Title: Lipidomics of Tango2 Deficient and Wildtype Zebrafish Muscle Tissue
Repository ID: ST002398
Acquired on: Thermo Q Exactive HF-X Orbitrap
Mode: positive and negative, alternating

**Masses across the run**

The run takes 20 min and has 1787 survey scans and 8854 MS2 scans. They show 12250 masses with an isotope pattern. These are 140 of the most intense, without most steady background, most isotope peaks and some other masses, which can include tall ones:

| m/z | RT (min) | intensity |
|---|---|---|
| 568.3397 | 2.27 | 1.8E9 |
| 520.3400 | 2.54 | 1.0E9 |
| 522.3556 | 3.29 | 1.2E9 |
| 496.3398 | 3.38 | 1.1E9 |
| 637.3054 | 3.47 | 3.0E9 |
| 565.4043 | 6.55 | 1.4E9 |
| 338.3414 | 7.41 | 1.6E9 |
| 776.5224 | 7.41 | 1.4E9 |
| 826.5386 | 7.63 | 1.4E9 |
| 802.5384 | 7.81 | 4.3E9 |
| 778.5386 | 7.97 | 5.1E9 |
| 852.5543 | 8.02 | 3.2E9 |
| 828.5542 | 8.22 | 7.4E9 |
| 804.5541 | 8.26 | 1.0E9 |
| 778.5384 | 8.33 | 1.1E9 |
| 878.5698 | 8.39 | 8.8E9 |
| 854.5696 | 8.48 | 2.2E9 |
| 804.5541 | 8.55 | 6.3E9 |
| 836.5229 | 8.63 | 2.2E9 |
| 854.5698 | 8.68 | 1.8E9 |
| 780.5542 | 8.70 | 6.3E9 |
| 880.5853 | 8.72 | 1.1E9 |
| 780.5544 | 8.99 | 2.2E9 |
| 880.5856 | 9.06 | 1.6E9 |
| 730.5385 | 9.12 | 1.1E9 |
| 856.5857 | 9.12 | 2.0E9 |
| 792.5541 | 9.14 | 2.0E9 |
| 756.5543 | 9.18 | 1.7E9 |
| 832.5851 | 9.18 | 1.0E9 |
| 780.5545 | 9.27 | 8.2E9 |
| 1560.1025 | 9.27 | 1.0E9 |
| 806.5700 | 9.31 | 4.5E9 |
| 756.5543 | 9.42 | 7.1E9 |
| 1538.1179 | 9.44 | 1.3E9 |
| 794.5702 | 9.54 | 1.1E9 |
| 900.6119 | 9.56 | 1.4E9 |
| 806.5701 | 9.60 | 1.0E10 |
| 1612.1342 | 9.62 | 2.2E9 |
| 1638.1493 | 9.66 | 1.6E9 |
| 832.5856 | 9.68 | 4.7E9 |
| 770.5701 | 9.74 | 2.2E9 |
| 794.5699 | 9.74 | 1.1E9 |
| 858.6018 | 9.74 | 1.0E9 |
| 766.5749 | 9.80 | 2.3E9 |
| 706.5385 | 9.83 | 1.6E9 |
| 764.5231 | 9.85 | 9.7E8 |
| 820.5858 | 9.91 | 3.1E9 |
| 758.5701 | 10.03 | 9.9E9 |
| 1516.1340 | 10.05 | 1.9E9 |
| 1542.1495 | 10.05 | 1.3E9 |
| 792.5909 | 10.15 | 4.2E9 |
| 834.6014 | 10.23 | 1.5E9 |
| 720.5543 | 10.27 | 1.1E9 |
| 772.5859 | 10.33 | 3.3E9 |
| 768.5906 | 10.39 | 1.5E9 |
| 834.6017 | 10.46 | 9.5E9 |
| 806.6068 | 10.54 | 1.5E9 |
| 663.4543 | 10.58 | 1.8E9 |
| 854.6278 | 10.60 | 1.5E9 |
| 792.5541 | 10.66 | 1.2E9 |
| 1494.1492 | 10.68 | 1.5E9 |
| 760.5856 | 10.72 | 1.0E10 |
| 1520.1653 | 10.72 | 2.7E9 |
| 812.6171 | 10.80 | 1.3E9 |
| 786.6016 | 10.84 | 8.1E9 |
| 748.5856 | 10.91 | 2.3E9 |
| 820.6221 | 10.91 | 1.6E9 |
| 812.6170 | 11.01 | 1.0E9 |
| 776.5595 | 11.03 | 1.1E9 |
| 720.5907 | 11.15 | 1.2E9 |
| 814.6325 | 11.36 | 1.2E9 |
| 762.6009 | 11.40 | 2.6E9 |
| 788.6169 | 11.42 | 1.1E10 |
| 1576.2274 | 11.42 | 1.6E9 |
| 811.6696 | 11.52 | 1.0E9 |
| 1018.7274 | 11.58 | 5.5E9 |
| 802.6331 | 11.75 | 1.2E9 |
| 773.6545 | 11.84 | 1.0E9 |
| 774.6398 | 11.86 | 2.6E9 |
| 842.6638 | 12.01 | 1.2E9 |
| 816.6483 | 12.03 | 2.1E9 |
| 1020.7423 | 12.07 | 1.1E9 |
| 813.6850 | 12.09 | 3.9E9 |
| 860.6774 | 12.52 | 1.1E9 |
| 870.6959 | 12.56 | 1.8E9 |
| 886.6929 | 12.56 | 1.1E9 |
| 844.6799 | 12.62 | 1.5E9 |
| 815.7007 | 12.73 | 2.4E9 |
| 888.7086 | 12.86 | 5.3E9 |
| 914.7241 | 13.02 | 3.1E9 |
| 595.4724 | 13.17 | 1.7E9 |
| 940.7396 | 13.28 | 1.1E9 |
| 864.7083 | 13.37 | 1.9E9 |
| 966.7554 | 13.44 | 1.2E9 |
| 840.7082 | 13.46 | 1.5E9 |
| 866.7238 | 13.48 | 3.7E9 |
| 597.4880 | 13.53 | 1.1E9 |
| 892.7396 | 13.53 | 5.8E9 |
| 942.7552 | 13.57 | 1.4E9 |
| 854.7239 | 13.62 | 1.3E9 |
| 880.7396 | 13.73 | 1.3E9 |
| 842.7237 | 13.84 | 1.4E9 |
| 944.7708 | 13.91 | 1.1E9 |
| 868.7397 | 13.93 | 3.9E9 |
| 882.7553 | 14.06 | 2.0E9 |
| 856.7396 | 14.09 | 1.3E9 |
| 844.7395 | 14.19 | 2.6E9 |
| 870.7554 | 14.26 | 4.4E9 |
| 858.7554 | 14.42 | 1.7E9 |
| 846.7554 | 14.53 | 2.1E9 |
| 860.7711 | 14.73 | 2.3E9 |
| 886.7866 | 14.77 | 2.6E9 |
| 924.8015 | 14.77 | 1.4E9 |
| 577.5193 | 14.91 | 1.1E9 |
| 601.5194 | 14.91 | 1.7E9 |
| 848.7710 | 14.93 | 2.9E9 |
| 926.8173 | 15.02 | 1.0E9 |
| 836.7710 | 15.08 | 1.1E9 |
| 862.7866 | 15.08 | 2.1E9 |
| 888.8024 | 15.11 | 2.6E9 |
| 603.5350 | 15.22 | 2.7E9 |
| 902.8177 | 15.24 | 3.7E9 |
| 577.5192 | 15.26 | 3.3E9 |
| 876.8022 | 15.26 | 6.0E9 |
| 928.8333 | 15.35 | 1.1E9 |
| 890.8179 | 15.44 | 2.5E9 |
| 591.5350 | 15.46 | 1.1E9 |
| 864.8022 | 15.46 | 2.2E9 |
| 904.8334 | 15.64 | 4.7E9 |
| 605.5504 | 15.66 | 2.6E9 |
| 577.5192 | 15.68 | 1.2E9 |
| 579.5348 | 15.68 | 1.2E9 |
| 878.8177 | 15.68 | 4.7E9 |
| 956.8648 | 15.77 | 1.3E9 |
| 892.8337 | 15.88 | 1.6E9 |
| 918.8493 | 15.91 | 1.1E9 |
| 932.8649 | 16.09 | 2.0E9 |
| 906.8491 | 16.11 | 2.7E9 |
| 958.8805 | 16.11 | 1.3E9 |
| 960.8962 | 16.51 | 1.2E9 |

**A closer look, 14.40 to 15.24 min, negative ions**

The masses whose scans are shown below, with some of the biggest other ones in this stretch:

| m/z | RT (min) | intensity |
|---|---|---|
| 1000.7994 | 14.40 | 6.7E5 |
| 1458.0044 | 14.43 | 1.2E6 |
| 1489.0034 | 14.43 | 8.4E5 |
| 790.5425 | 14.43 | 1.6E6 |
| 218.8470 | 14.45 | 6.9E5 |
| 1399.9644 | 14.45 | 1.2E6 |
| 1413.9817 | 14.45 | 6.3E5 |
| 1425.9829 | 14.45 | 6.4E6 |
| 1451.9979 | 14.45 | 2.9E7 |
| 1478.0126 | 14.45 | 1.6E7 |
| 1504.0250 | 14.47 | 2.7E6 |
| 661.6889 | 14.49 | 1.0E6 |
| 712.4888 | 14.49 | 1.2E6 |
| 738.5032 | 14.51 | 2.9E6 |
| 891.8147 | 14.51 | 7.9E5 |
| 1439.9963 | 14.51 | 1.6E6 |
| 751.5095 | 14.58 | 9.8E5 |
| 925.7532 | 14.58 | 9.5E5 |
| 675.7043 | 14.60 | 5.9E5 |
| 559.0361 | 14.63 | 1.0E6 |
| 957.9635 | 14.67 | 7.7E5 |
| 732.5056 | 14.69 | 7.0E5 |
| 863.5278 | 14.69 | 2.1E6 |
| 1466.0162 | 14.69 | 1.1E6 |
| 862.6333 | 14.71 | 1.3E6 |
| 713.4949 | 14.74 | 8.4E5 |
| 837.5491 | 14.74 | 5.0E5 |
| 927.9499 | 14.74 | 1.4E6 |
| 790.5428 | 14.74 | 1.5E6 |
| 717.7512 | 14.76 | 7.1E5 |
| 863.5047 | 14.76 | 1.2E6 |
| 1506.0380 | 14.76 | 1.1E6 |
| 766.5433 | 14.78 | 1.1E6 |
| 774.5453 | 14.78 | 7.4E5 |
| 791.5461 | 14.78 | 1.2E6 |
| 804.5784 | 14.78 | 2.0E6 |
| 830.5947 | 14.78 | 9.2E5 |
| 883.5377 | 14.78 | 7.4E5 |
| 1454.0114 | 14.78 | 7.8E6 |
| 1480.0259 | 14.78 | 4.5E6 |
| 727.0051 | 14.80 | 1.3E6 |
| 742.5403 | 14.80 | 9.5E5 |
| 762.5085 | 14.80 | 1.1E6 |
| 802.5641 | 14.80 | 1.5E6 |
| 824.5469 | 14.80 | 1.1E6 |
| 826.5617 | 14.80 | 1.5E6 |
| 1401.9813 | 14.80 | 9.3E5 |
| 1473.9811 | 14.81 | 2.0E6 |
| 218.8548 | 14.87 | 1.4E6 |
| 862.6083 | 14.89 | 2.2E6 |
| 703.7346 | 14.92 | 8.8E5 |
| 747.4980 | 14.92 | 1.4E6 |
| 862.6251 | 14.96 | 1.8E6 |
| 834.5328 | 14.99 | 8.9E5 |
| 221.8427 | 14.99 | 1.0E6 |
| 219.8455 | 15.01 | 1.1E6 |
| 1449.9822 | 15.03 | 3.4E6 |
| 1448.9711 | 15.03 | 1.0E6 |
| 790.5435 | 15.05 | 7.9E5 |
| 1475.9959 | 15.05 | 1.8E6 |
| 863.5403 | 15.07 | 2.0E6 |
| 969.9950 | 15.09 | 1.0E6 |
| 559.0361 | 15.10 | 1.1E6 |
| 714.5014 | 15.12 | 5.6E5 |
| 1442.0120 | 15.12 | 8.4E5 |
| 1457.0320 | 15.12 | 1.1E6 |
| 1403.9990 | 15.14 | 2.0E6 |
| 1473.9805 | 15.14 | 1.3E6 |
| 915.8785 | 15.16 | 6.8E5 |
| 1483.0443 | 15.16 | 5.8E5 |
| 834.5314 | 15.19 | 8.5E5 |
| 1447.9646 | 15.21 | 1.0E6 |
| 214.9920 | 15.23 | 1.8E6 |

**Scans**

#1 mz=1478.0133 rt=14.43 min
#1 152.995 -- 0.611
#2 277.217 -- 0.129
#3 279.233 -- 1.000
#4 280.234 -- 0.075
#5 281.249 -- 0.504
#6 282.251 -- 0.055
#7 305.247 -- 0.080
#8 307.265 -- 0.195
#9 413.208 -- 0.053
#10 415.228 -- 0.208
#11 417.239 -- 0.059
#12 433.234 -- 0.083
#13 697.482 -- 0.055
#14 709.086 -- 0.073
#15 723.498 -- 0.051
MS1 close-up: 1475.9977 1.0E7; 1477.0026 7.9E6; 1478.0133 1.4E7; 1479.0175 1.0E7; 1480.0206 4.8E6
Tentative composition C83H147O17P2-. Estimated probability 0.67. Class: Glycerophospholipids.
Assigned peaks:
  279.233 C18H31O2-
  281.249 C18H33O2-
  307.265 C20H35O2-
  415.228 C21H36O6P-

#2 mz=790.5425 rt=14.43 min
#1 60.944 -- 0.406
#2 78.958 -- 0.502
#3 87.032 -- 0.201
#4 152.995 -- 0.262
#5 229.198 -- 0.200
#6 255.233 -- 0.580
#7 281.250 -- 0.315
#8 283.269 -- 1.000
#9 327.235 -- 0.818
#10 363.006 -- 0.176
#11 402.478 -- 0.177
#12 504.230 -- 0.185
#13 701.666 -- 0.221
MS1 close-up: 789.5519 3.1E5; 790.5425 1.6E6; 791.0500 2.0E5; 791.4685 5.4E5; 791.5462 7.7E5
Tentative composition C45H77NO8P-.

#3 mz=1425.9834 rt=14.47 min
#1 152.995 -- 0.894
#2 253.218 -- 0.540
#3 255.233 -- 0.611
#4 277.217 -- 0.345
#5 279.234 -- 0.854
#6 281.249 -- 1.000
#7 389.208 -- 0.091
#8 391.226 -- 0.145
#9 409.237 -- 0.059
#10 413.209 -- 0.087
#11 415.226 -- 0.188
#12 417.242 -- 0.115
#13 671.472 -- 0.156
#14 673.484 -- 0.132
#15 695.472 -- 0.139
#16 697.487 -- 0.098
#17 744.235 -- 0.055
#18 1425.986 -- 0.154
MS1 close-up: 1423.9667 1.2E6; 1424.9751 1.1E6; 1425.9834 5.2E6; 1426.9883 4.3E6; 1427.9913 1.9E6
Tentative composition C79H143O17P2-. Estimated probability 0.69.
Assigned peaks:
  253.218 C16H29O2-
  279.234 C18H31O2-
  281.249 C18H33O2-
  409.237 C19H38O7P-
  415.226 C21H36O6P-
  417.242 C21H38O6P-
  1425.986 C79H143O17P2- (precursor)

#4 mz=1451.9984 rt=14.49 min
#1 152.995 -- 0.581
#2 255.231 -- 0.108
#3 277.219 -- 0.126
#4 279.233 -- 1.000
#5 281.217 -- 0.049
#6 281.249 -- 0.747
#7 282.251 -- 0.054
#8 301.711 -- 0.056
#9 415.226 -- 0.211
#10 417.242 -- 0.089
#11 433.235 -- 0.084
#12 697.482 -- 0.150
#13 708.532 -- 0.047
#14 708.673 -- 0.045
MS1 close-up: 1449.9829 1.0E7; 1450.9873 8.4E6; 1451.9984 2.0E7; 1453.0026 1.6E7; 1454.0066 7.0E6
Tentative composition C81H145O17P2-. Estimated probability 0.66.
Assigned peaks:
  277.219 C18H29O2-
  279.233 C18H31O2-
  281.249 C18H33O2-
  415.226 C21H36O6P-
  417.242 C21H38O6P-

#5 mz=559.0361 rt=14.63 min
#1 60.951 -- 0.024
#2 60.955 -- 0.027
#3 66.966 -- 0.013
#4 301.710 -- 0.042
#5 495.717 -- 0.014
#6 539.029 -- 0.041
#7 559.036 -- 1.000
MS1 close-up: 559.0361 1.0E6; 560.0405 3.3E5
Reads as inorganic or metal-containing ion. Estimated probability 0.65.

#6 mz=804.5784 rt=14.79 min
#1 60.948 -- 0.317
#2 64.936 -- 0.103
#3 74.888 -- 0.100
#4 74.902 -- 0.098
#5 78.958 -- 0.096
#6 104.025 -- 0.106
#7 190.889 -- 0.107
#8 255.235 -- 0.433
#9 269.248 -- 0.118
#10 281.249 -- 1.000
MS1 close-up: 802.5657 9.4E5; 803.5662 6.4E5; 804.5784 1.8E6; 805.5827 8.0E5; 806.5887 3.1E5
Ion formula C43H83NO10P-; adduct and structure open. Estimated probability 0.90. Class: Glycerophospholipids. A better scan would help confirm this.
Assigned peaks:
  255.235 C16H31O2-
  281.249 C18H33O2-

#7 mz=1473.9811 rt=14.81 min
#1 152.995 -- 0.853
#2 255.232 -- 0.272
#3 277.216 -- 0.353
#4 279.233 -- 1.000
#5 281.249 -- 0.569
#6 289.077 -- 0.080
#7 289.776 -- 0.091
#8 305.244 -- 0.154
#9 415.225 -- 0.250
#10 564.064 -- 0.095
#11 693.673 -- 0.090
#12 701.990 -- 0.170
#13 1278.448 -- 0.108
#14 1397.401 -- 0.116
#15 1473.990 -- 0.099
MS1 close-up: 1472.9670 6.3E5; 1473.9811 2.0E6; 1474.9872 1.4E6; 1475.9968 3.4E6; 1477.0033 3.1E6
Tentative composition C81H144NaO17P2-. This ion alone may not settle the call.

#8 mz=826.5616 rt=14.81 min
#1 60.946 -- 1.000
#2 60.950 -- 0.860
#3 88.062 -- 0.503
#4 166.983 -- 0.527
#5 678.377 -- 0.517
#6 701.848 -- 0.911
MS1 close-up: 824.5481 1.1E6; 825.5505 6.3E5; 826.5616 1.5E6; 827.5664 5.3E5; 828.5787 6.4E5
Tentative composition C45H81NO10P-. Much of the strong signal is not assigned to this ion.

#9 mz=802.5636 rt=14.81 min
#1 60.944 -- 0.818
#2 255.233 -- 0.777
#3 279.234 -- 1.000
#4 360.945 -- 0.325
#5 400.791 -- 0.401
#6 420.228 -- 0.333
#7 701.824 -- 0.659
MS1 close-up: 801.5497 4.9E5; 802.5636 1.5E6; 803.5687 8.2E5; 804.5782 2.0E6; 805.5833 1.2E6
Tentatively the lipid PC 34:2 (C42H80NO8P, [M+HCOO]-). Much of the strong signal is not assigned to this ion.

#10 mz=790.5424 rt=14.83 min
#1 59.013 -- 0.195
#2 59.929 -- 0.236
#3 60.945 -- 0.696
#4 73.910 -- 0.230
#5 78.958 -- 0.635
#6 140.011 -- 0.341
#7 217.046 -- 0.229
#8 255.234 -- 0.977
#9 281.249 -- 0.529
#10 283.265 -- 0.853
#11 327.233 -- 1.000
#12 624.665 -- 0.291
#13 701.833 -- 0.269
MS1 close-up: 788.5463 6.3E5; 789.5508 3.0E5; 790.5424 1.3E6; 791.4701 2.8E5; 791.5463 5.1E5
Level 3: PE 18:0_22:6 | C45H78NO8P | [M-H]-.
Assigned peaks:
  255.234 C16H31O2-
  281.249 C18H33O2-
  283.265 C18H35O2-
  327.233 C15H36O5P-

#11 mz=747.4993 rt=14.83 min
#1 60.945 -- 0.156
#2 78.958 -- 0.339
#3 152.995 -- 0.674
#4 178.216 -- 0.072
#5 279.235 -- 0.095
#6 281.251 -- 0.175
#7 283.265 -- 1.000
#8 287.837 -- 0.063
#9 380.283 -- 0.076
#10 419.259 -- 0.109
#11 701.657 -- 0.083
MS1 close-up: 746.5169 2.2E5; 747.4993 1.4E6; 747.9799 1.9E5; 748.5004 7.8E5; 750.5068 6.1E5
Likely formula C43H73O8P ([M-H]-, ion C43H72O8P-).

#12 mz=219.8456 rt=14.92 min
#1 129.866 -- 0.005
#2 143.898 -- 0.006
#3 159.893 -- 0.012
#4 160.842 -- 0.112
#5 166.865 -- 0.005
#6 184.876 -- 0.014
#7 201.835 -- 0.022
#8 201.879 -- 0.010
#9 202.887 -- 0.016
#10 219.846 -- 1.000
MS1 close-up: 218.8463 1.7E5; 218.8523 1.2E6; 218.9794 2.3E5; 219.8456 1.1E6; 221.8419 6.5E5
Reads as inorganic or metal-containing ion. Estimated probability 0.80.

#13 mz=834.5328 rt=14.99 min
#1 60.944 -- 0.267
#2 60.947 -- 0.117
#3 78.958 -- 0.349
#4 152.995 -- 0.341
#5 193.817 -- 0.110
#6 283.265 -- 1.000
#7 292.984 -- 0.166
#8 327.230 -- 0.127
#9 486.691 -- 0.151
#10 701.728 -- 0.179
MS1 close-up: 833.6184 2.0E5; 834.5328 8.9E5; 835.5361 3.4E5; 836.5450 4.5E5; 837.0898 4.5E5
Tentative composition C46H77NO10P-.

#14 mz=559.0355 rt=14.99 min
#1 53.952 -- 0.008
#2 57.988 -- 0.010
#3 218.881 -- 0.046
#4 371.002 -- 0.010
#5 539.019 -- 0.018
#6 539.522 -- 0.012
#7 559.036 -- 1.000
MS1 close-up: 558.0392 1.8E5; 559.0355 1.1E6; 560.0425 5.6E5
Reads as inorganic or metal-containing ion. Estimated probability 0.65.

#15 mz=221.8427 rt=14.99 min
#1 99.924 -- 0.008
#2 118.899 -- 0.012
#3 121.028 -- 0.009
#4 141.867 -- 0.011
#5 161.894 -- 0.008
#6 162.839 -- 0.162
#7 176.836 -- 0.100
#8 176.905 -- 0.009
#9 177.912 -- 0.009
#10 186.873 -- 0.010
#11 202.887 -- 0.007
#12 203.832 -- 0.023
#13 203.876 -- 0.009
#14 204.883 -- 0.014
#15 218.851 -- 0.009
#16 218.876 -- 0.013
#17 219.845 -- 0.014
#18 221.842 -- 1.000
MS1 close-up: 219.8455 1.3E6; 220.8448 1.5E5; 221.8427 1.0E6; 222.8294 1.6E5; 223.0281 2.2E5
Reads as inorganic or metal-containing ion. Estimated probability 0.80.

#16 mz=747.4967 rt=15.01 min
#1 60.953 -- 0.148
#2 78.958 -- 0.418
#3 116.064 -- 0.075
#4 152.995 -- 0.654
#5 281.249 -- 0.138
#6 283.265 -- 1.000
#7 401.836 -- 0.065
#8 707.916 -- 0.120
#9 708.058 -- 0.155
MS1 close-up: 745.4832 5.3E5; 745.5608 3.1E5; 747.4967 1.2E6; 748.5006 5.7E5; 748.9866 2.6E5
Likely formula C43H73O8P ([M-H]-, ion C43H72O8P-).

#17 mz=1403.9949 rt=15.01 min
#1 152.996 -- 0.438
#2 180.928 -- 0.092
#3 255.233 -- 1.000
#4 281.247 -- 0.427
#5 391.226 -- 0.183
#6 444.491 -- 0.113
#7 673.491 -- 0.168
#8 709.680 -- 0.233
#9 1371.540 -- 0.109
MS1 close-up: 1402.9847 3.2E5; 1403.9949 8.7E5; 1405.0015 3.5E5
Tentative composition C77H145O17P2-. A better scan would help confirm this.

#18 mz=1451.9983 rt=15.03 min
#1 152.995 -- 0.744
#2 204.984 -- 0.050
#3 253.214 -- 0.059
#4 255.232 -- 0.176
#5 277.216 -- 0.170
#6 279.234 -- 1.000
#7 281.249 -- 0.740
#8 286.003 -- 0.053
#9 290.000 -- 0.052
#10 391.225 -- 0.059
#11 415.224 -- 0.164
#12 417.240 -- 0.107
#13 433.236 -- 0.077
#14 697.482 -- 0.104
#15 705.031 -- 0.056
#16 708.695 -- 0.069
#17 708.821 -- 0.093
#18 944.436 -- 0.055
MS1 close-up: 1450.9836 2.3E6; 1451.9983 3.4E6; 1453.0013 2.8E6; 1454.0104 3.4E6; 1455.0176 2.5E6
Tentative composition C81H145O17P2-. Estimated probability 0.73.
Assigned peaks:
  279.234 C18H31O2-
  281.249 C18H33O2-

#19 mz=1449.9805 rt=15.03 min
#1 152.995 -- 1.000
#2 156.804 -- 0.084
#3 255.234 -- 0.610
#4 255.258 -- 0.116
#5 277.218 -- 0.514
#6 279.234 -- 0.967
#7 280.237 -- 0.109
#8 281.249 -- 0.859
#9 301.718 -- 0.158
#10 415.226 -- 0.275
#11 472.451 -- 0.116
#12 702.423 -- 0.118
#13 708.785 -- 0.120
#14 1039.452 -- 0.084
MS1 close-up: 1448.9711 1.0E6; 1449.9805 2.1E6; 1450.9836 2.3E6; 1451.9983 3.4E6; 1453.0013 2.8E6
Likely formula C81H144O17P2 ([M-H]-, ion C81H143O17P2-). Estimated probability 0.76. Class: Glycerophospholipids.
Assigned peaks:
  255.234 C16H31O2-
  277.218 C18H29O2-
  279.234 C18H31O2-
  415.226 C21H36O6P-

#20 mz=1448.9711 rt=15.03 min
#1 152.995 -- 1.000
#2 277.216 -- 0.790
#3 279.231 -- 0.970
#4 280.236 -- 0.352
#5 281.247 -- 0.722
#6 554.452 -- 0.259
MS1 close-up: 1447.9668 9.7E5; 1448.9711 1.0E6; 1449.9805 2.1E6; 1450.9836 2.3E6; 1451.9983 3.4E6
Tentative composition C81H141O17P2-. What was isolated is the M+1 isotope of that ion.

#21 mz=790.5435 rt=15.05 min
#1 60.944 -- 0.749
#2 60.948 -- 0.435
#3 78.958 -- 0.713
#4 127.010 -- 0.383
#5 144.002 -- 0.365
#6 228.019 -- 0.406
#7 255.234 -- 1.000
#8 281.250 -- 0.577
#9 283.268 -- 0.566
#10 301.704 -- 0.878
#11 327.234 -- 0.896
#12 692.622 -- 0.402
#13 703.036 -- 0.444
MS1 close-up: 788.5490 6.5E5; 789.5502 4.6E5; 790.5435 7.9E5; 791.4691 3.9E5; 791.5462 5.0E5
Tentative composition C45H77NO8P-. A better scan would help confirm this.

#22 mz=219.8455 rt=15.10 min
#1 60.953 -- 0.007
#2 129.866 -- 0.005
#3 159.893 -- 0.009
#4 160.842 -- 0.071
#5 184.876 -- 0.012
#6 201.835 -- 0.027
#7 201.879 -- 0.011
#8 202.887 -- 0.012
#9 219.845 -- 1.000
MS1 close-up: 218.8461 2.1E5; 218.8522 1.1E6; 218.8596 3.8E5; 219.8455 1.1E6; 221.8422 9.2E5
Reads as inorganic or metal-containing ion. Estimated probability 0.80.

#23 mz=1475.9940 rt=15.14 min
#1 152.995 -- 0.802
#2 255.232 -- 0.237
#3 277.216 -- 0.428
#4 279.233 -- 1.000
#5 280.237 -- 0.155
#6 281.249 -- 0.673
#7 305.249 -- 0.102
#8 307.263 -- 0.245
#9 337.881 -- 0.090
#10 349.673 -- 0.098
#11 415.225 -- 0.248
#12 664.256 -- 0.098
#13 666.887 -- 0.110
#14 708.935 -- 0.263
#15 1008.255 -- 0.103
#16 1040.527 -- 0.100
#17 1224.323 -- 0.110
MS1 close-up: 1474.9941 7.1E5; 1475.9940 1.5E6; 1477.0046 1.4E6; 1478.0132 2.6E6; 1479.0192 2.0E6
Tentative composition C83H145O17P2-.

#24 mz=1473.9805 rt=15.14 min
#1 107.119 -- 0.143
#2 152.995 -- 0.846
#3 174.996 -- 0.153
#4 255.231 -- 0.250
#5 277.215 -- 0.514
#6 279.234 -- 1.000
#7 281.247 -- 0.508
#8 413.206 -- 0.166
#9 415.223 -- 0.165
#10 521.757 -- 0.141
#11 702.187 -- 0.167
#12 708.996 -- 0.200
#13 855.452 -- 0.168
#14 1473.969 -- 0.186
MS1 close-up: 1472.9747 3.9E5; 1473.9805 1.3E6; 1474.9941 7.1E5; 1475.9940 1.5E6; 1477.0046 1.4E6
Tentative composition C81H144NaO17P2-. Estimated probability 0.72. Class: Glycerophospholipids. This ion alone may not settle the call.
Assigned peaks:
  152.995 CH7NaO5P-
  277.215 C16H30NaO2-
  279.234 C18H31O2-
  281.247 C16H34NaO2-
  1473.969 C81H144NaO17P2- (precursor)

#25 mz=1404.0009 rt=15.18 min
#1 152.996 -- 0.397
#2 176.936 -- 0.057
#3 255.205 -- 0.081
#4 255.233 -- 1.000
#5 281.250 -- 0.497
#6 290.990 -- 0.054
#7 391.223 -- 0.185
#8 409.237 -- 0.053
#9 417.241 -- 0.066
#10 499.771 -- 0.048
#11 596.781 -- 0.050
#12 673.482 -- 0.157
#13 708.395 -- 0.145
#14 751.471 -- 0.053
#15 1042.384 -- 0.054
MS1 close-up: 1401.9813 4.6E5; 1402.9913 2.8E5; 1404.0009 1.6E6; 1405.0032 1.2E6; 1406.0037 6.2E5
Tentative composition C77H145O17P2-. A better scan would help confirm this.

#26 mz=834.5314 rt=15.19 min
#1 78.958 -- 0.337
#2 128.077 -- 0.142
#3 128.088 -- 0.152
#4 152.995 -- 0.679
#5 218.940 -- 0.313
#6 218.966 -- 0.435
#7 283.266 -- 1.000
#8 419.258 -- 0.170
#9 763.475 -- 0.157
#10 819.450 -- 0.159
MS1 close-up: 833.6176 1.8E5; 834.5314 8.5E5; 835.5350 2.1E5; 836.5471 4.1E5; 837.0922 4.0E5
Likely formula C46H78NO10P ([M-H]-, ion C46H77NO10P-).

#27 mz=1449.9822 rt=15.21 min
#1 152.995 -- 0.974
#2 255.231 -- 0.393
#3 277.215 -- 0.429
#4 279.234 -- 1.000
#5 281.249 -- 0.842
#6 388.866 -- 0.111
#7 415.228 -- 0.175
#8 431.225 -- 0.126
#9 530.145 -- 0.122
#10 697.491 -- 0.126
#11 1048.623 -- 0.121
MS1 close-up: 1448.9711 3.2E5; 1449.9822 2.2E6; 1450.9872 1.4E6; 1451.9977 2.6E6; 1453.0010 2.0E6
Likely formula C81H144O17P2 ([M-H]-, ion C81H143O17P2-).

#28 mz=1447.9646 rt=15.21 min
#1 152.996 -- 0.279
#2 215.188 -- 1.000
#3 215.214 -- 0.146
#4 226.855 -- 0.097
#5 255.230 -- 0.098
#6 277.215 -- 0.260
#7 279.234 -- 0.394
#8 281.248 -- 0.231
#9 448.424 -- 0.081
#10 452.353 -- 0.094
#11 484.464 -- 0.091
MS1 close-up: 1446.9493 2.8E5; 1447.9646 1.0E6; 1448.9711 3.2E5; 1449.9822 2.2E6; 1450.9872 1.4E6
Tentative composition C81H141O17P2-.

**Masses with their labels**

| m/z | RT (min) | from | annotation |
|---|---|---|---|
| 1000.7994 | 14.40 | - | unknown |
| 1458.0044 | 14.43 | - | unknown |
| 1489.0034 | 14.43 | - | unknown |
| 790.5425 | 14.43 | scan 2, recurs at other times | tentatively C45H77NO8P- (perhaps background, or a peak's tail) |
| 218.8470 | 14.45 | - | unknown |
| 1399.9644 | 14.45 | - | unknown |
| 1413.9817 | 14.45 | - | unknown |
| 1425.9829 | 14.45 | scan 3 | tentatively C79H143O17P2- |
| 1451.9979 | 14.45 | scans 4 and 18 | tentatively C81H145O17P2- |
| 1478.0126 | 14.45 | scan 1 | tentatively C83H147O17P2- |
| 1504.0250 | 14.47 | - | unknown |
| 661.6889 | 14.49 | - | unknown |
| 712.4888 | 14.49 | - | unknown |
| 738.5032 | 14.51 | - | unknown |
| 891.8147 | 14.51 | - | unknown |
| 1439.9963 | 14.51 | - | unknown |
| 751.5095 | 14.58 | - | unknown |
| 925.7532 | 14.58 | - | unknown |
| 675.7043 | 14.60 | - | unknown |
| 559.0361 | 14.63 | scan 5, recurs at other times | probably an inorganic or metal-containing ion (perhaps background, or a peak's tail) |
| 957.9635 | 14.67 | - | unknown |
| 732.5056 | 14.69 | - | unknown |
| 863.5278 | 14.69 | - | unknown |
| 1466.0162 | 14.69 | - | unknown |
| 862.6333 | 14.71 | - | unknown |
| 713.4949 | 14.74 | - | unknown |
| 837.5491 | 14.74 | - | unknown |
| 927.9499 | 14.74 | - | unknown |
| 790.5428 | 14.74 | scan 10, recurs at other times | PE 18:0_22:6, C45H78NO8P [M-H]- (perhaps background, or a peak's tail) |
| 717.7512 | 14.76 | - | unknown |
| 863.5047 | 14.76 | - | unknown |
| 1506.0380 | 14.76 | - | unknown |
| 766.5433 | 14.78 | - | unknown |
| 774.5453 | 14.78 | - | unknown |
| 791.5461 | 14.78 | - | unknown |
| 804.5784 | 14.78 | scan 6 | probably C43H83NO10P- |
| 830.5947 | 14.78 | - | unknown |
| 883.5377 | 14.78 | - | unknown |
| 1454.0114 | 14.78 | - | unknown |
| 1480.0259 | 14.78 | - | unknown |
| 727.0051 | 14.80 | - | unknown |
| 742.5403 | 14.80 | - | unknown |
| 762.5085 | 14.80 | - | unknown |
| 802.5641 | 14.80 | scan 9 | tentatively PC 34:2, C42H80NO8P [M+HCOO]- (the spectrum may be mixed) |
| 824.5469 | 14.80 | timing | probably [M-H+HCOONa]- of the molecule that gives 802.5641 (tentatively PC 34:2) |
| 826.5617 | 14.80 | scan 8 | tentatively C45H81NO10P- (the spectrum may be mixed) |
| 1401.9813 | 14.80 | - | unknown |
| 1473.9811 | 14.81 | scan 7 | tentatively C81H144NaO17P2- |
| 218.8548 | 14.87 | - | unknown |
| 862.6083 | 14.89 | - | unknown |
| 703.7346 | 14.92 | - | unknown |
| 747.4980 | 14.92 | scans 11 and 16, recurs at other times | probably C43H73O8P [M-H]- (perhaps background, or a peak's tail) |
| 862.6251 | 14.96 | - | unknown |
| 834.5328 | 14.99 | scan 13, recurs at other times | tentatively C46H77NO10P- (perhaps background, or a peak's tail) |
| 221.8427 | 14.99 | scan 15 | probably an inorganic or metal-containing ion |
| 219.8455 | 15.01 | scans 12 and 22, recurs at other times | probably an inorganic or metal-containing ion (perhaps background, or a peak's tail) |
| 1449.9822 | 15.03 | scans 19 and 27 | probably C81H144O17P2 [M-H]- |
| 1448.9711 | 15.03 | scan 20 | perhaps an isotope peak of C81H141O17P2- |
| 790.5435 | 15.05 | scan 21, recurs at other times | tentatively C45H77NO8P- (perhaps background, or a peak's tail) |
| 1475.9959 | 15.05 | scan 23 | tentatively C83H145O17P2- |
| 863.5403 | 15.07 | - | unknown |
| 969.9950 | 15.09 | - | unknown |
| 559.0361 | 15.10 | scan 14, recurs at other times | probably an inorganic or metal-containing ion (perhaps background, or a peak's tail) |
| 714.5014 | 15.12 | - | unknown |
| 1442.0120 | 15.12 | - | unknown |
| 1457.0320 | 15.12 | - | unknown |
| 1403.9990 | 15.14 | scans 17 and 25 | tentatively C77H145O17P2- |
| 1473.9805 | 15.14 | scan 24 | tentatively C81H144NaO17P2- |
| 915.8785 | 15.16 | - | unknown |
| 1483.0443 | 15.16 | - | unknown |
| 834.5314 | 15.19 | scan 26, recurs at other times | probably C46H78NO10P [M-H]- (perhaps background, or a peak's tail) |
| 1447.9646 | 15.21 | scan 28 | tentatively C81H141O17P2- |
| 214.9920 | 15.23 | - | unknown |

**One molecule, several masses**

- At 14.80 min, 2 masses probably come from one molecule, tentatively PC 34:2 (C42H80NO8P): 802.5641 [M+HCOO]- and 824.5469 [M-H+HCOONa]-.